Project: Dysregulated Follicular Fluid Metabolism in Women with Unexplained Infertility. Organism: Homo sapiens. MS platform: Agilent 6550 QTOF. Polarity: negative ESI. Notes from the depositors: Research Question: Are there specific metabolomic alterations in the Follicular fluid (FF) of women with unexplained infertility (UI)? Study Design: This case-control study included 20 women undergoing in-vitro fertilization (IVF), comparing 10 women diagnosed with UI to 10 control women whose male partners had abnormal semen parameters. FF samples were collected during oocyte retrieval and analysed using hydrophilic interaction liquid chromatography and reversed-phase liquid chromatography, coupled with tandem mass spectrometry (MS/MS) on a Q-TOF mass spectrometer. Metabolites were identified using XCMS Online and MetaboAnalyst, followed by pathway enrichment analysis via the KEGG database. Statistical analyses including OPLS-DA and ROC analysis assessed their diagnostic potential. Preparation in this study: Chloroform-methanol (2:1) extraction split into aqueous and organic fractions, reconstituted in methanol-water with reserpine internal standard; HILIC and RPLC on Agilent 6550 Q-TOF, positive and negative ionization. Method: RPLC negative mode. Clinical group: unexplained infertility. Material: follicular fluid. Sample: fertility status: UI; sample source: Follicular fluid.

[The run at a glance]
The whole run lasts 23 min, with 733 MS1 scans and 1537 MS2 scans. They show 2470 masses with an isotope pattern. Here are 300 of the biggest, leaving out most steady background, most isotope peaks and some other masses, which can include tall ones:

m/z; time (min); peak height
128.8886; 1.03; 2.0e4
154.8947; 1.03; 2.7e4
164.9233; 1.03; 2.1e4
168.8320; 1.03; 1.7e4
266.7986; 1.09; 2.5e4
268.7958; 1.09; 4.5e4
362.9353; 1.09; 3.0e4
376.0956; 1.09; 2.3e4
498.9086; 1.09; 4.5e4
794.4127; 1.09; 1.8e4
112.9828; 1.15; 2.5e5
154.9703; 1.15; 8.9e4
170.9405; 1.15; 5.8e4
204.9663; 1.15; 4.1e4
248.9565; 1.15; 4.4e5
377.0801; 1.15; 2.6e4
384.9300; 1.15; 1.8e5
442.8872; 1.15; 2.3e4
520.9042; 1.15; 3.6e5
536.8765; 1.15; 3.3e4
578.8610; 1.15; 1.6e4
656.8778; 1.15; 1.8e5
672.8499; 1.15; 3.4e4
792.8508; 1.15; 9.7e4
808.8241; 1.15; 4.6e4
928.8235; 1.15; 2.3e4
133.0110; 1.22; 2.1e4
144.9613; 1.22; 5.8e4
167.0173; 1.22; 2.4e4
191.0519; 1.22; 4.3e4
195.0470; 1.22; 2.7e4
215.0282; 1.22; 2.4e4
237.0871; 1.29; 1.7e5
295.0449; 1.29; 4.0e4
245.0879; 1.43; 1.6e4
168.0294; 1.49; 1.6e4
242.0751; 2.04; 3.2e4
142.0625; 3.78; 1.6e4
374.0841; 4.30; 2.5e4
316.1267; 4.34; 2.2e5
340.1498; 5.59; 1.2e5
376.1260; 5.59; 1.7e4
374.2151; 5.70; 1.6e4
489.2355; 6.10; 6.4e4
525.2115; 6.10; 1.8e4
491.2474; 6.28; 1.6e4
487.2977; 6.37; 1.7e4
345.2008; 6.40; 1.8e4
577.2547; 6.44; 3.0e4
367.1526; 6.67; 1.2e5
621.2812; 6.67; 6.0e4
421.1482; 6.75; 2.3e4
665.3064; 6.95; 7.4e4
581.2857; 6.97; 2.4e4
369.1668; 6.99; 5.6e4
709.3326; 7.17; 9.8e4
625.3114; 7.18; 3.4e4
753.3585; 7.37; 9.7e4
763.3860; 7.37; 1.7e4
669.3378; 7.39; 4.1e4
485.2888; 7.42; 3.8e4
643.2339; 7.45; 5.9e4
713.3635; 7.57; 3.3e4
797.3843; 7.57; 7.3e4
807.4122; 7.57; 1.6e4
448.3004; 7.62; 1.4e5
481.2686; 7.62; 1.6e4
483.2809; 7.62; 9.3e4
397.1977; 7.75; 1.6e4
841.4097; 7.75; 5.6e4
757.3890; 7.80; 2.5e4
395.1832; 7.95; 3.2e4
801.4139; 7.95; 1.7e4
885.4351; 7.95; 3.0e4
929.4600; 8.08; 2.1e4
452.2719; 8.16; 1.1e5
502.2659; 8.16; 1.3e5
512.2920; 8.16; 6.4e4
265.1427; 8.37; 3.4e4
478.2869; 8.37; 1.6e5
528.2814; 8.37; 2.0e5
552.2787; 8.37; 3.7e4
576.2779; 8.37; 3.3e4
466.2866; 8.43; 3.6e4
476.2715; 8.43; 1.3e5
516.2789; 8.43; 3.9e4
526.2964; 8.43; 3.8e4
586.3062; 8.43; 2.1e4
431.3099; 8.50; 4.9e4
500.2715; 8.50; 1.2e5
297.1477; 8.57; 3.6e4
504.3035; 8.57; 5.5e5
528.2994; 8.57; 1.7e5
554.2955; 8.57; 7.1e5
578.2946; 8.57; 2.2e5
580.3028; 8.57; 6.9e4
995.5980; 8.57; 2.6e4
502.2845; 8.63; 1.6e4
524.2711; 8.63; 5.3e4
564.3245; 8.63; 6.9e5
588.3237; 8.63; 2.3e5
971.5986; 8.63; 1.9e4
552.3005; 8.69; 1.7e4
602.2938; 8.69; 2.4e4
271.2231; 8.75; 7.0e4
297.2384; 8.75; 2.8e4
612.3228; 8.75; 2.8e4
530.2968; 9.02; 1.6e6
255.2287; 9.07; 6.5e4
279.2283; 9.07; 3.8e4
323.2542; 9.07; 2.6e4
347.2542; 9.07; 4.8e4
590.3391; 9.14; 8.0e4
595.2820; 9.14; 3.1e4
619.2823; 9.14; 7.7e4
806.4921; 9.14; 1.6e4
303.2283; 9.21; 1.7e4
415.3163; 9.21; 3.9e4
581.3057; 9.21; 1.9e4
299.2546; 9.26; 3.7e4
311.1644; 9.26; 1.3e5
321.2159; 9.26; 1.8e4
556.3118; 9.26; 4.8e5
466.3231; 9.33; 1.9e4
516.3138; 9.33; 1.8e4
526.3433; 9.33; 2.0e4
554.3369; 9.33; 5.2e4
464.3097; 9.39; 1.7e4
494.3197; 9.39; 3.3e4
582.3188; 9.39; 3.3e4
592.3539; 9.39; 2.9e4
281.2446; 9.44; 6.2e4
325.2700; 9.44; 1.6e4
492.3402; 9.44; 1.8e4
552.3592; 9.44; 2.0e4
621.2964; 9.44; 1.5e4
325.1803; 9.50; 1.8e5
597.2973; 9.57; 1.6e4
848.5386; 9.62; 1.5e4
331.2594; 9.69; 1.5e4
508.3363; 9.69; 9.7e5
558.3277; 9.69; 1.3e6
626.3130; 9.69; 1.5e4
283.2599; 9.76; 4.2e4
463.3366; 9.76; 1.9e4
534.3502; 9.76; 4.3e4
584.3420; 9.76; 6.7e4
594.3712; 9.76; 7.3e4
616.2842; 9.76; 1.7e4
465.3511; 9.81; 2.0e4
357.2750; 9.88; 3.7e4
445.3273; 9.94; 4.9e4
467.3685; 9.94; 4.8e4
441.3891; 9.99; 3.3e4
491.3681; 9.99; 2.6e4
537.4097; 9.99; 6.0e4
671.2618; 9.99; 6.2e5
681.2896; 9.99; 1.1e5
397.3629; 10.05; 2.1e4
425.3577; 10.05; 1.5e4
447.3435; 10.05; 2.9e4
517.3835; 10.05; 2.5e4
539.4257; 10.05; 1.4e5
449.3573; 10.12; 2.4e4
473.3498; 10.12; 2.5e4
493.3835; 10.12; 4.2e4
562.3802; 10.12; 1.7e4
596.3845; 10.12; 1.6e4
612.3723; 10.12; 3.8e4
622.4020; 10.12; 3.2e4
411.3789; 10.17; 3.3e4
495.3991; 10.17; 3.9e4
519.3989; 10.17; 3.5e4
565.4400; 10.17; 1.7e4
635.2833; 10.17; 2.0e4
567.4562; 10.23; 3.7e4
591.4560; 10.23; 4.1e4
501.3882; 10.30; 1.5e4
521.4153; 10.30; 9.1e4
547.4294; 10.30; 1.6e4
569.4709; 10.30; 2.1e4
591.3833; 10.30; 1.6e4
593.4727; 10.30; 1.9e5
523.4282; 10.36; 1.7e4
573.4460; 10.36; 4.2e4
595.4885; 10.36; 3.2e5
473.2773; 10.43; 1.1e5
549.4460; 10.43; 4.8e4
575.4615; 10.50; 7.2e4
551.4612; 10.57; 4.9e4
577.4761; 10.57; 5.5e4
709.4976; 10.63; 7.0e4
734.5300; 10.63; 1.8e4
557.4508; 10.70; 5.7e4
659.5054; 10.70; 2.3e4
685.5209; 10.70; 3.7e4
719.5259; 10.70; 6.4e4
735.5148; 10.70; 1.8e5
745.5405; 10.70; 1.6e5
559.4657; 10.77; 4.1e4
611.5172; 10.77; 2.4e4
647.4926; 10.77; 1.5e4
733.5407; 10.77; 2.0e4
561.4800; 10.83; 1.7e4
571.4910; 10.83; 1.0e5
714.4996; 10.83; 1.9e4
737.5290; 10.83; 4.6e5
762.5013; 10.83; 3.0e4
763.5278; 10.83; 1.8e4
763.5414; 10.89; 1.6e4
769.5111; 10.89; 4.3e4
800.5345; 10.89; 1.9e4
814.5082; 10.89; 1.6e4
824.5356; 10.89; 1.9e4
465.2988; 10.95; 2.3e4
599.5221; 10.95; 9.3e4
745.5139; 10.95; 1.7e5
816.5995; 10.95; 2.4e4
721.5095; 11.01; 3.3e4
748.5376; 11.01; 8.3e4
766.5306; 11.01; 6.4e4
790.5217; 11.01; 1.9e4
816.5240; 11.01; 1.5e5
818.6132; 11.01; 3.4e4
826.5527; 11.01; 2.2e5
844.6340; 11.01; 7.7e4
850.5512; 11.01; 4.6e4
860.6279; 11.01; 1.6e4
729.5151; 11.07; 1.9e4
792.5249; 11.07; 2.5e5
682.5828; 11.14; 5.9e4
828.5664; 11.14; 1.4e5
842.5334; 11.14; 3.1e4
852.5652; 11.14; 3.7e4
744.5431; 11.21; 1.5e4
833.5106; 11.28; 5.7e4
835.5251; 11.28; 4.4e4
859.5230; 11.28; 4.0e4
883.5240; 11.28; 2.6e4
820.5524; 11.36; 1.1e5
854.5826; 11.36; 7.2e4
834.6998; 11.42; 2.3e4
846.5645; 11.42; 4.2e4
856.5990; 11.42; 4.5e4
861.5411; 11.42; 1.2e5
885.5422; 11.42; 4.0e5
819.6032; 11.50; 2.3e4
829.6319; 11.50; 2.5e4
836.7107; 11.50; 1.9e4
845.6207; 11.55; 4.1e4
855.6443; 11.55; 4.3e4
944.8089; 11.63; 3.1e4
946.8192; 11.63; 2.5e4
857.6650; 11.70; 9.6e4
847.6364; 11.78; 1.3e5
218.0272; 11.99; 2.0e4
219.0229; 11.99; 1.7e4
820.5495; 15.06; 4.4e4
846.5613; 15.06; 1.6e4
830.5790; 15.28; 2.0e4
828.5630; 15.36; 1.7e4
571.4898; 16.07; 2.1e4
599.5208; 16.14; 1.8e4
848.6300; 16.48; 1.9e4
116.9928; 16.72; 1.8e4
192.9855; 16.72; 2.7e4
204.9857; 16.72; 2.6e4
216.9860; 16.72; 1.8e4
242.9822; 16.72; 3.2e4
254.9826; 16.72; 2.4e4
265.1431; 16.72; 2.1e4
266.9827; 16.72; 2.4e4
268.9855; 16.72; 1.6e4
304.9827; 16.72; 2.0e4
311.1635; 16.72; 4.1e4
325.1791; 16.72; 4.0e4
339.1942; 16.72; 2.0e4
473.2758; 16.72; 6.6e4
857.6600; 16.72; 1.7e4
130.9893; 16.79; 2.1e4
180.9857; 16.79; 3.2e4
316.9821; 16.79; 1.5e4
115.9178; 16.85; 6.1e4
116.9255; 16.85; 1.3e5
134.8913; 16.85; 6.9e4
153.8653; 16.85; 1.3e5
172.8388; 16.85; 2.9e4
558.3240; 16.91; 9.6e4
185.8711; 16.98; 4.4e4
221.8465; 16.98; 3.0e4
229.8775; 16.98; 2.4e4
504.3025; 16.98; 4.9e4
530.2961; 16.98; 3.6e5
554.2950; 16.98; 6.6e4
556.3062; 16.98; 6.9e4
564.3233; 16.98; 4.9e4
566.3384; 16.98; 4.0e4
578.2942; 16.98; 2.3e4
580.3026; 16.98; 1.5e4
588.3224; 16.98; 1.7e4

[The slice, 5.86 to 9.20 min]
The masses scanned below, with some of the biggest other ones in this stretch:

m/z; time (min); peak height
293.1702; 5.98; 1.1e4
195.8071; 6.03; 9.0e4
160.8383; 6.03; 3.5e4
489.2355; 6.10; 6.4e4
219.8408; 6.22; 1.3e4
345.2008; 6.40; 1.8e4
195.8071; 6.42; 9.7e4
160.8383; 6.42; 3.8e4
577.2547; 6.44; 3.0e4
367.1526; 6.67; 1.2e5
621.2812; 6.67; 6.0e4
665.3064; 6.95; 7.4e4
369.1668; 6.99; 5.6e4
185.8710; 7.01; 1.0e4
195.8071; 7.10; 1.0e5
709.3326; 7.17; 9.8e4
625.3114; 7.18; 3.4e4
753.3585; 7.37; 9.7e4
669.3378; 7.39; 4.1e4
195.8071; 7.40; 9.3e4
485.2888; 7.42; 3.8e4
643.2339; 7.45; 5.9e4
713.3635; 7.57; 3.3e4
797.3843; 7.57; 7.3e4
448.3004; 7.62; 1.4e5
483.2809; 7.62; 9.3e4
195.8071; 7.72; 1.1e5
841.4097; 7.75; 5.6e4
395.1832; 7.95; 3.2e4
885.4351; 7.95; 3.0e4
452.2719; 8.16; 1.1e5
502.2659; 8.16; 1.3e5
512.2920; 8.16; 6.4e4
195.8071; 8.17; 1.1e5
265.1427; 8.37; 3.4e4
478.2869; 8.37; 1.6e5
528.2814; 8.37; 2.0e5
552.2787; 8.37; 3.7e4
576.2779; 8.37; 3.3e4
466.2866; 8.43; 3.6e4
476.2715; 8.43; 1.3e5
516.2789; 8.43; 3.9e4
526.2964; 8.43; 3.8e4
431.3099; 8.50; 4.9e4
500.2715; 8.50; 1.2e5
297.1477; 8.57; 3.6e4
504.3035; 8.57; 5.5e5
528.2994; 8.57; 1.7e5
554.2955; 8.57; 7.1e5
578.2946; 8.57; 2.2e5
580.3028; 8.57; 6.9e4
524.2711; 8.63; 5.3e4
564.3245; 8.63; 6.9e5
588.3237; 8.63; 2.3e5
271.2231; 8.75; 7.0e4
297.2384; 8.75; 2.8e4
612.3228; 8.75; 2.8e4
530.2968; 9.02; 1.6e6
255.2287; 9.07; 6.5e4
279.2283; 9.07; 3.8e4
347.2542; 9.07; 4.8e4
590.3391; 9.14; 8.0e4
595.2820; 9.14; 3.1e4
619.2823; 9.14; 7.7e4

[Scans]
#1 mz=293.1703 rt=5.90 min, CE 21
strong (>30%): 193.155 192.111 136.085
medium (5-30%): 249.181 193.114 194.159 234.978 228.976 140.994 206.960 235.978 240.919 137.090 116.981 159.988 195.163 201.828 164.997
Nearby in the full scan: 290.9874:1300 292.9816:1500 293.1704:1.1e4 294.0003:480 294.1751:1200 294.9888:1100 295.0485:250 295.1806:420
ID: Candidate ion formulas, none certain: C12H25N2O6-, score 0.46. Precursor loses CO2 to 249.181.

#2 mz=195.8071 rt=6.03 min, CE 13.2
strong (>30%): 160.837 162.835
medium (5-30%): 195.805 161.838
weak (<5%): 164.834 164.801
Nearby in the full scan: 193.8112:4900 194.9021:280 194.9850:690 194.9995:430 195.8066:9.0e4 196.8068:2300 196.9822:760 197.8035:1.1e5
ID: Likely inorganic or metal-containing ion.

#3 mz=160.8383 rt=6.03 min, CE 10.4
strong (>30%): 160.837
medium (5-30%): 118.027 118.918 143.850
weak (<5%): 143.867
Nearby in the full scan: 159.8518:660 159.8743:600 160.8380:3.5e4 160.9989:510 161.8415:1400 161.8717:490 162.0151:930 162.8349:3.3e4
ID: Likely inorganic or metal-containing ion.

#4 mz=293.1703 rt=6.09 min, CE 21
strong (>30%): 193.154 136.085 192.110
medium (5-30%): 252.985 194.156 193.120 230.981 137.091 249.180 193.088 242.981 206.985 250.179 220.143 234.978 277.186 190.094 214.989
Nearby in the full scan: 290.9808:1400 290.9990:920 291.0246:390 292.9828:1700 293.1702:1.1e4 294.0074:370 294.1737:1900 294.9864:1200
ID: Candidate ion formulas, none certain: C12H25N2O6-, score 0.24. Precursor loses CO2 to 249.180.

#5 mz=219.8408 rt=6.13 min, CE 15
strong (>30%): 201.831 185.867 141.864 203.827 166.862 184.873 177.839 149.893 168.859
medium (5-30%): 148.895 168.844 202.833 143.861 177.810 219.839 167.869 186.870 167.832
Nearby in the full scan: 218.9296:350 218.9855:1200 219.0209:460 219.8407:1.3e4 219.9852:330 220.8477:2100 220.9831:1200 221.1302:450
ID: Likely inorganic or metal-containing ion. A better scan would help confirm this.

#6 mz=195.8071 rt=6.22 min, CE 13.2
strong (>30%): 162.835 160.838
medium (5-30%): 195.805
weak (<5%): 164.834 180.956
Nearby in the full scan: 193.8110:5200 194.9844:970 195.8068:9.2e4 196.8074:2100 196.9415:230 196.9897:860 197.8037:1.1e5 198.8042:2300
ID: Likely inorganic or metal-containing ion.

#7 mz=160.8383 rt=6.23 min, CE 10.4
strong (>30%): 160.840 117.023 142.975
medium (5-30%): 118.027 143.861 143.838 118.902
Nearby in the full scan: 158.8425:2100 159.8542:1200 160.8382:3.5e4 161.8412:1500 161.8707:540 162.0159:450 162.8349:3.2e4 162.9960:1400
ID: Likely inorganic or metal-containing ion. A better scan would help confirm this.

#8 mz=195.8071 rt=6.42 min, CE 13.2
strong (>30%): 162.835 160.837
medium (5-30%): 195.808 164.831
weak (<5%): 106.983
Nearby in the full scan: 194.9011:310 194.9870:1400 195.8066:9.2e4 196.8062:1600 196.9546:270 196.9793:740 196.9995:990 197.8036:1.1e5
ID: Likely inorganic or metal-containing ion.

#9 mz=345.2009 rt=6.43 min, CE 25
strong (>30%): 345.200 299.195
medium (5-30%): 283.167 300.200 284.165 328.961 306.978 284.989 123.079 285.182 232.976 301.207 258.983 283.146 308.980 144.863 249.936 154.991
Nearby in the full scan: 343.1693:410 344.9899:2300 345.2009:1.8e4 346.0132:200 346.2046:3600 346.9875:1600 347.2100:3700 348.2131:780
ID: Ion formula probably C16H29N2O6-.

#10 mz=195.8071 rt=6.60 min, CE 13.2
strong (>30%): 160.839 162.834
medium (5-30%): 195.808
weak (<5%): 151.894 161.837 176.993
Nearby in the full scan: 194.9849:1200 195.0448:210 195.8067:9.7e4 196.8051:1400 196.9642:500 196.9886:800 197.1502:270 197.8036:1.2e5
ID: Likely inorganic or metal-containing ion.

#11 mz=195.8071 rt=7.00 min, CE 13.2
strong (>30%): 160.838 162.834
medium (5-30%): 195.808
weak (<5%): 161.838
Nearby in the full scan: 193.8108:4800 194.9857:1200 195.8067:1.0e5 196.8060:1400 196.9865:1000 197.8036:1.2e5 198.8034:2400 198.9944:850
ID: Likely inorganic or metal-containing ion.

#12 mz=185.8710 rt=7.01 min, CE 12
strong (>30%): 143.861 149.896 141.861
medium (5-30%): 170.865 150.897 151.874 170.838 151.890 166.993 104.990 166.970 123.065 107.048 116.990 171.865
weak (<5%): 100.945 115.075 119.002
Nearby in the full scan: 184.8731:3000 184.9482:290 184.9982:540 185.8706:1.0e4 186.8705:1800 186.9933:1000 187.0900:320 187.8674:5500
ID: Likely inorganic or metal-containing ion.

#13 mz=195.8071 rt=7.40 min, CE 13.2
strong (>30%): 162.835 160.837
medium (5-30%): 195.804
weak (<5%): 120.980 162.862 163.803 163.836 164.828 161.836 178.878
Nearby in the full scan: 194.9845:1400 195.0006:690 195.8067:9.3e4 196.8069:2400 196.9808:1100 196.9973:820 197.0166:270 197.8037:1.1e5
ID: Likely inorganic or metal-containing ion.

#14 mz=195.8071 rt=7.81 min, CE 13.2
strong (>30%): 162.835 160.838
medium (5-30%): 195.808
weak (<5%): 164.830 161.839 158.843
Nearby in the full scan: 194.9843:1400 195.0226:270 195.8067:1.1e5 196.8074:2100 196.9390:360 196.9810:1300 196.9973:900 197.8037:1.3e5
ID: Likely inorganic or metal-containing ion.

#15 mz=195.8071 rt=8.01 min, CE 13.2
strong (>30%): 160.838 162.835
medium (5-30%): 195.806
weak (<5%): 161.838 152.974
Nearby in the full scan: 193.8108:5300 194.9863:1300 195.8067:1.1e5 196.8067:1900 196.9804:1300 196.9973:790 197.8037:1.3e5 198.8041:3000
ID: Likely inorganic or metal-containing ion.

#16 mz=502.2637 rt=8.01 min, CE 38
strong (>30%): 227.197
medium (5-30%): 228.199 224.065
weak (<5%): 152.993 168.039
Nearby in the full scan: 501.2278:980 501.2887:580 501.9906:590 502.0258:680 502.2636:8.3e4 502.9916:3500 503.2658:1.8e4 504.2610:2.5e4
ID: Ion formula probably C22H46ClNO7P-. A better scan would help confirm this. Some main peaks are unassigned, so the spectrum may be mixed.

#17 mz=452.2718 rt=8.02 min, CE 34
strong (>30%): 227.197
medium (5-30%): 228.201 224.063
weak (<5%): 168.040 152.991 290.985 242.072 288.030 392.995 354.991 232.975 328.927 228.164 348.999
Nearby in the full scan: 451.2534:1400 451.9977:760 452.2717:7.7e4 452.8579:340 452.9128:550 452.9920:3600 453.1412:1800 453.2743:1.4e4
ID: Composition C21H43NO7P-; not identified further. Some main peaks are unassigned, so the spectrum may be mixed.

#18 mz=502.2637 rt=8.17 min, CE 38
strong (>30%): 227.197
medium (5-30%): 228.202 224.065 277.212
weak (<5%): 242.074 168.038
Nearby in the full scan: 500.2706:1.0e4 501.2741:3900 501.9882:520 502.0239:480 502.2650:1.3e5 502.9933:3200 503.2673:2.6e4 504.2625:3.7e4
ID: Ion formula probably C22H46ClNO7P-. A better scan would help confirm this. Some main peaks are unassigned, so the spectrum may be mixed.

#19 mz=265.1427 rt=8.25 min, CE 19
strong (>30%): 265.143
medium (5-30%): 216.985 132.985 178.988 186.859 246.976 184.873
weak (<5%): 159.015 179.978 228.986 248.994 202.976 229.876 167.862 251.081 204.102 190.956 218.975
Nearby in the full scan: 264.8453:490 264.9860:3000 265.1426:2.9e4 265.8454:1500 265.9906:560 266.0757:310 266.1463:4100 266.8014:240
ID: Ion formula probably C15H21O4-.

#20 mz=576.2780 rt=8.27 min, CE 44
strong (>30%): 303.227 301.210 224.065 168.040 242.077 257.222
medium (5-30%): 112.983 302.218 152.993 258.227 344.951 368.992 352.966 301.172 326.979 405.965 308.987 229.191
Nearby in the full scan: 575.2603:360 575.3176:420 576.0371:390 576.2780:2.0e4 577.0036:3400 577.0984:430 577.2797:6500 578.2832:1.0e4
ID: Ion formula probably C26H49ClNNaO7P-. This ion alone may not settle the call.

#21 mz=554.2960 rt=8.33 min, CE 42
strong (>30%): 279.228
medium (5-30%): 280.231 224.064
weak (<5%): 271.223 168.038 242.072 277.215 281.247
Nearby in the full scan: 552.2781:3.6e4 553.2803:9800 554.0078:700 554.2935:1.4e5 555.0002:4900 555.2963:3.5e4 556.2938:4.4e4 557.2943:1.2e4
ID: Ion formula probably C26H50ClNO7P-. A better scan would help confirm this. Some main peaks are unassigned, so the spectrum may be mixed.

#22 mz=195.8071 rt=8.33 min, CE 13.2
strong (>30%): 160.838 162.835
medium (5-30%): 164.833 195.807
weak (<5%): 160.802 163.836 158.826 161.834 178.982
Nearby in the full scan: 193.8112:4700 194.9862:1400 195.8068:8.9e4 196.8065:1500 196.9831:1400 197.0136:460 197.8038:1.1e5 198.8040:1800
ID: Likely inorganic or metal-containing ion.

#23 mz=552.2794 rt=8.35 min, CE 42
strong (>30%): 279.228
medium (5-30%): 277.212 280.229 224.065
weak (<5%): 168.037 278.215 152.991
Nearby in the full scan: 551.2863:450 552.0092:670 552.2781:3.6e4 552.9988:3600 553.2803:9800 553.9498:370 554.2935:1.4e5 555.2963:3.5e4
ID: Ion formula probably C24H49ClNNaO7P-. This ion alone may not settle the call.
Assigned peaks: 224.065 = C5H16NNaO5P- | 277.212 = C16H30NaO2- | 279.228 = C16H32NaO2-

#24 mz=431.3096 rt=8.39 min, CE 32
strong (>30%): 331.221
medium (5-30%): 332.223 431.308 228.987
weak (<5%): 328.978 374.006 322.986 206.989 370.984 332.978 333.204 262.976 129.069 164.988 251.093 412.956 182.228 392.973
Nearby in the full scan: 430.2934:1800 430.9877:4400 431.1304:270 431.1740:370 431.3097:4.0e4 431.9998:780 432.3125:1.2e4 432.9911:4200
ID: Candidate ion formulas, none certain: C22H43N2O6-, score 0.17.

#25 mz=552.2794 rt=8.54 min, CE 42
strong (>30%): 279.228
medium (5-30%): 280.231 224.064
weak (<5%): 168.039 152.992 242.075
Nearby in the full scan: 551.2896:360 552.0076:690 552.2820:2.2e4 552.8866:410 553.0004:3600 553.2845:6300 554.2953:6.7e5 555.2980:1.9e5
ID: Composition C24H49ClNNaO7P-; not identified further. This ion alone may not settle the call.
Assigned peaks: 224.064 = C5H16NNaO5P- | 279.228 = C16H32NaO2-

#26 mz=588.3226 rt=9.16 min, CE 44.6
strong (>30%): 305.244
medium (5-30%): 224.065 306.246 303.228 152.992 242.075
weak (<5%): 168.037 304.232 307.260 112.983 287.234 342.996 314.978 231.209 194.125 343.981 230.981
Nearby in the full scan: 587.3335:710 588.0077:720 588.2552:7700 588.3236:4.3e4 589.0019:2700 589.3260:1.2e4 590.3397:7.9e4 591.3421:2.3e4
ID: Ion formula probably C27H52NNaO9P-. This ion alone may not settle the call.
Assigned peaks: 152.992 = CH7NaO5P- | 224.065 = C5H16NNaO5P- | 303.228 = C18H32NaO2- | 305.244 = C18H34NaO2-

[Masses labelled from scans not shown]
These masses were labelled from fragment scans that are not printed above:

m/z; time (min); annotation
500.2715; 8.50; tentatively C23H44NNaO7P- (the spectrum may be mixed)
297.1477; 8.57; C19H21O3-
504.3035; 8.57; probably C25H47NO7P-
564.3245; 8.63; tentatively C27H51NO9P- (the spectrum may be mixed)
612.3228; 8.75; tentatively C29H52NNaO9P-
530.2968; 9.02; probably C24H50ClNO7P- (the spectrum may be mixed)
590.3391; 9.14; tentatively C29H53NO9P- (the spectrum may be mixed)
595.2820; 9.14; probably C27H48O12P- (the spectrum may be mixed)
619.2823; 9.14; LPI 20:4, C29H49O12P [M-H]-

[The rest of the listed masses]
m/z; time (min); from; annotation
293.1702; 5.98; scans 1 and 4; unlabelled
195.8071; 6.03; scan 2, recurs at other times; probably an inorganic or metal-containing ion (perhaps background, or a peak's tail)
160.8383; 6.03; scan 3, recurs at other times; probably an inorganic or metal-containing ion (perhaps background, or a peak's tail)
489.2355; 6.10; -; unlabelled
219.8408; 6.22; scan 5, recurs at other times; probably an inorganic or metal-containing ion (perhaps background, or a peak's tail)
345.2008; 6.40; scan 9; tentatively C16H29N2O6-
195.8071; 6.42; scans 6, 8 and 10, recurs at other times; probably an inorganic or metal-containing ion (perhaps background, or a peak's tail)
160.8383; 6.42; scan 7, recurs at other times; probably an inorganic or metal-containing ion (perhaps background, or a peak's tail)
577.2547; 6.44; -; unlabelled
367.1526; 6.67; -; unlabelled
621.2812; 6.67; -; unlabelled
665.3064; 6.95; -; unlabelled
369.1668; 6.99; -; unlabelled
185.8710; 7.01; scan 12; probably an inorganic or metal-containing ion
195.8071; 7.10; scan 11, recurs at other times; probably an inorganic or metal-containing ion (perhaps background, or a peak's tail)
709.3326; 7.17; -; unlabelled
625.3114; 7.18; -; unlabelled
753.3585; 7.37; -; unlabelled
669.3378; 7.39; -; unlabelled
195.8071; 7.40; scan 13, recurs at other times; probably an inorganic or metal-containing ion (perhaps background, or a peak's tail)
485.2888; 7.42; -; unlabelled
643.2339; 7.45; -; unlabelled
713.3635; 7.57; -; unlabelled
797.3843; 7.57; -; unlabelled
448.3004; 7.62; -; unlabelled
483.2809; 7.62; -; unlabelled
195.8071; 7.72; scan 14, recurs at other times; probably an inorganic or metal-containing ion (perhaps background, or a peak's tail)
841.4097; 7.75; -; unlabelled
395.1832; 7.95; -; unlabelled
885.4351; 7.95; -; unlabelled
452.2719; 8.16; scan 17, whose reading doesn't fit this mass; unlabelled
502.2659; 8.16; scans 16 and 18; tentatively C22H46ClNO7P- (the spectrum may be mixed)
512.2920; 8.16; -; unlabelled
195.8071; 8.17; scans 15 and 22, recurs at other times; probably an inorganic or metal-containing ion (perhaps background, or a peak's tail)
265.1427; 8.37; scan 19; tentatively C15H21O4-
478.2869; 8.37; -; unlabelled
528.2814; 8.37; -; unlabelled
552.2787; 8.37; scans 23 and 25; tentatively C24H49ClNNaO7P-
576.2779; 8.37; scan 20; tentatively C26H49ClNNaO7P-
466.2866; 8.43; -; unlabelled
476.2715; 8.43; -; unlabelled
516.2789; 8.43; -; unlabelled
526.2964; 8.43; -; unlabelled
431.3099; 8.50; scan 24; unlabelled
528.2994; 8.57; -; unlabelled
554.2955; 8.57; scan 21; tentatively C26H50ClNO7P- (the spectrum may be mixed)
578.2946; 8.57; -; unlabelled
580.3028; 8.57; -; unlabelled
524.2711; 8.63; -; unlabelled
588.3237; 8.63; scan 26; tentatively C27H52NNaO9P-
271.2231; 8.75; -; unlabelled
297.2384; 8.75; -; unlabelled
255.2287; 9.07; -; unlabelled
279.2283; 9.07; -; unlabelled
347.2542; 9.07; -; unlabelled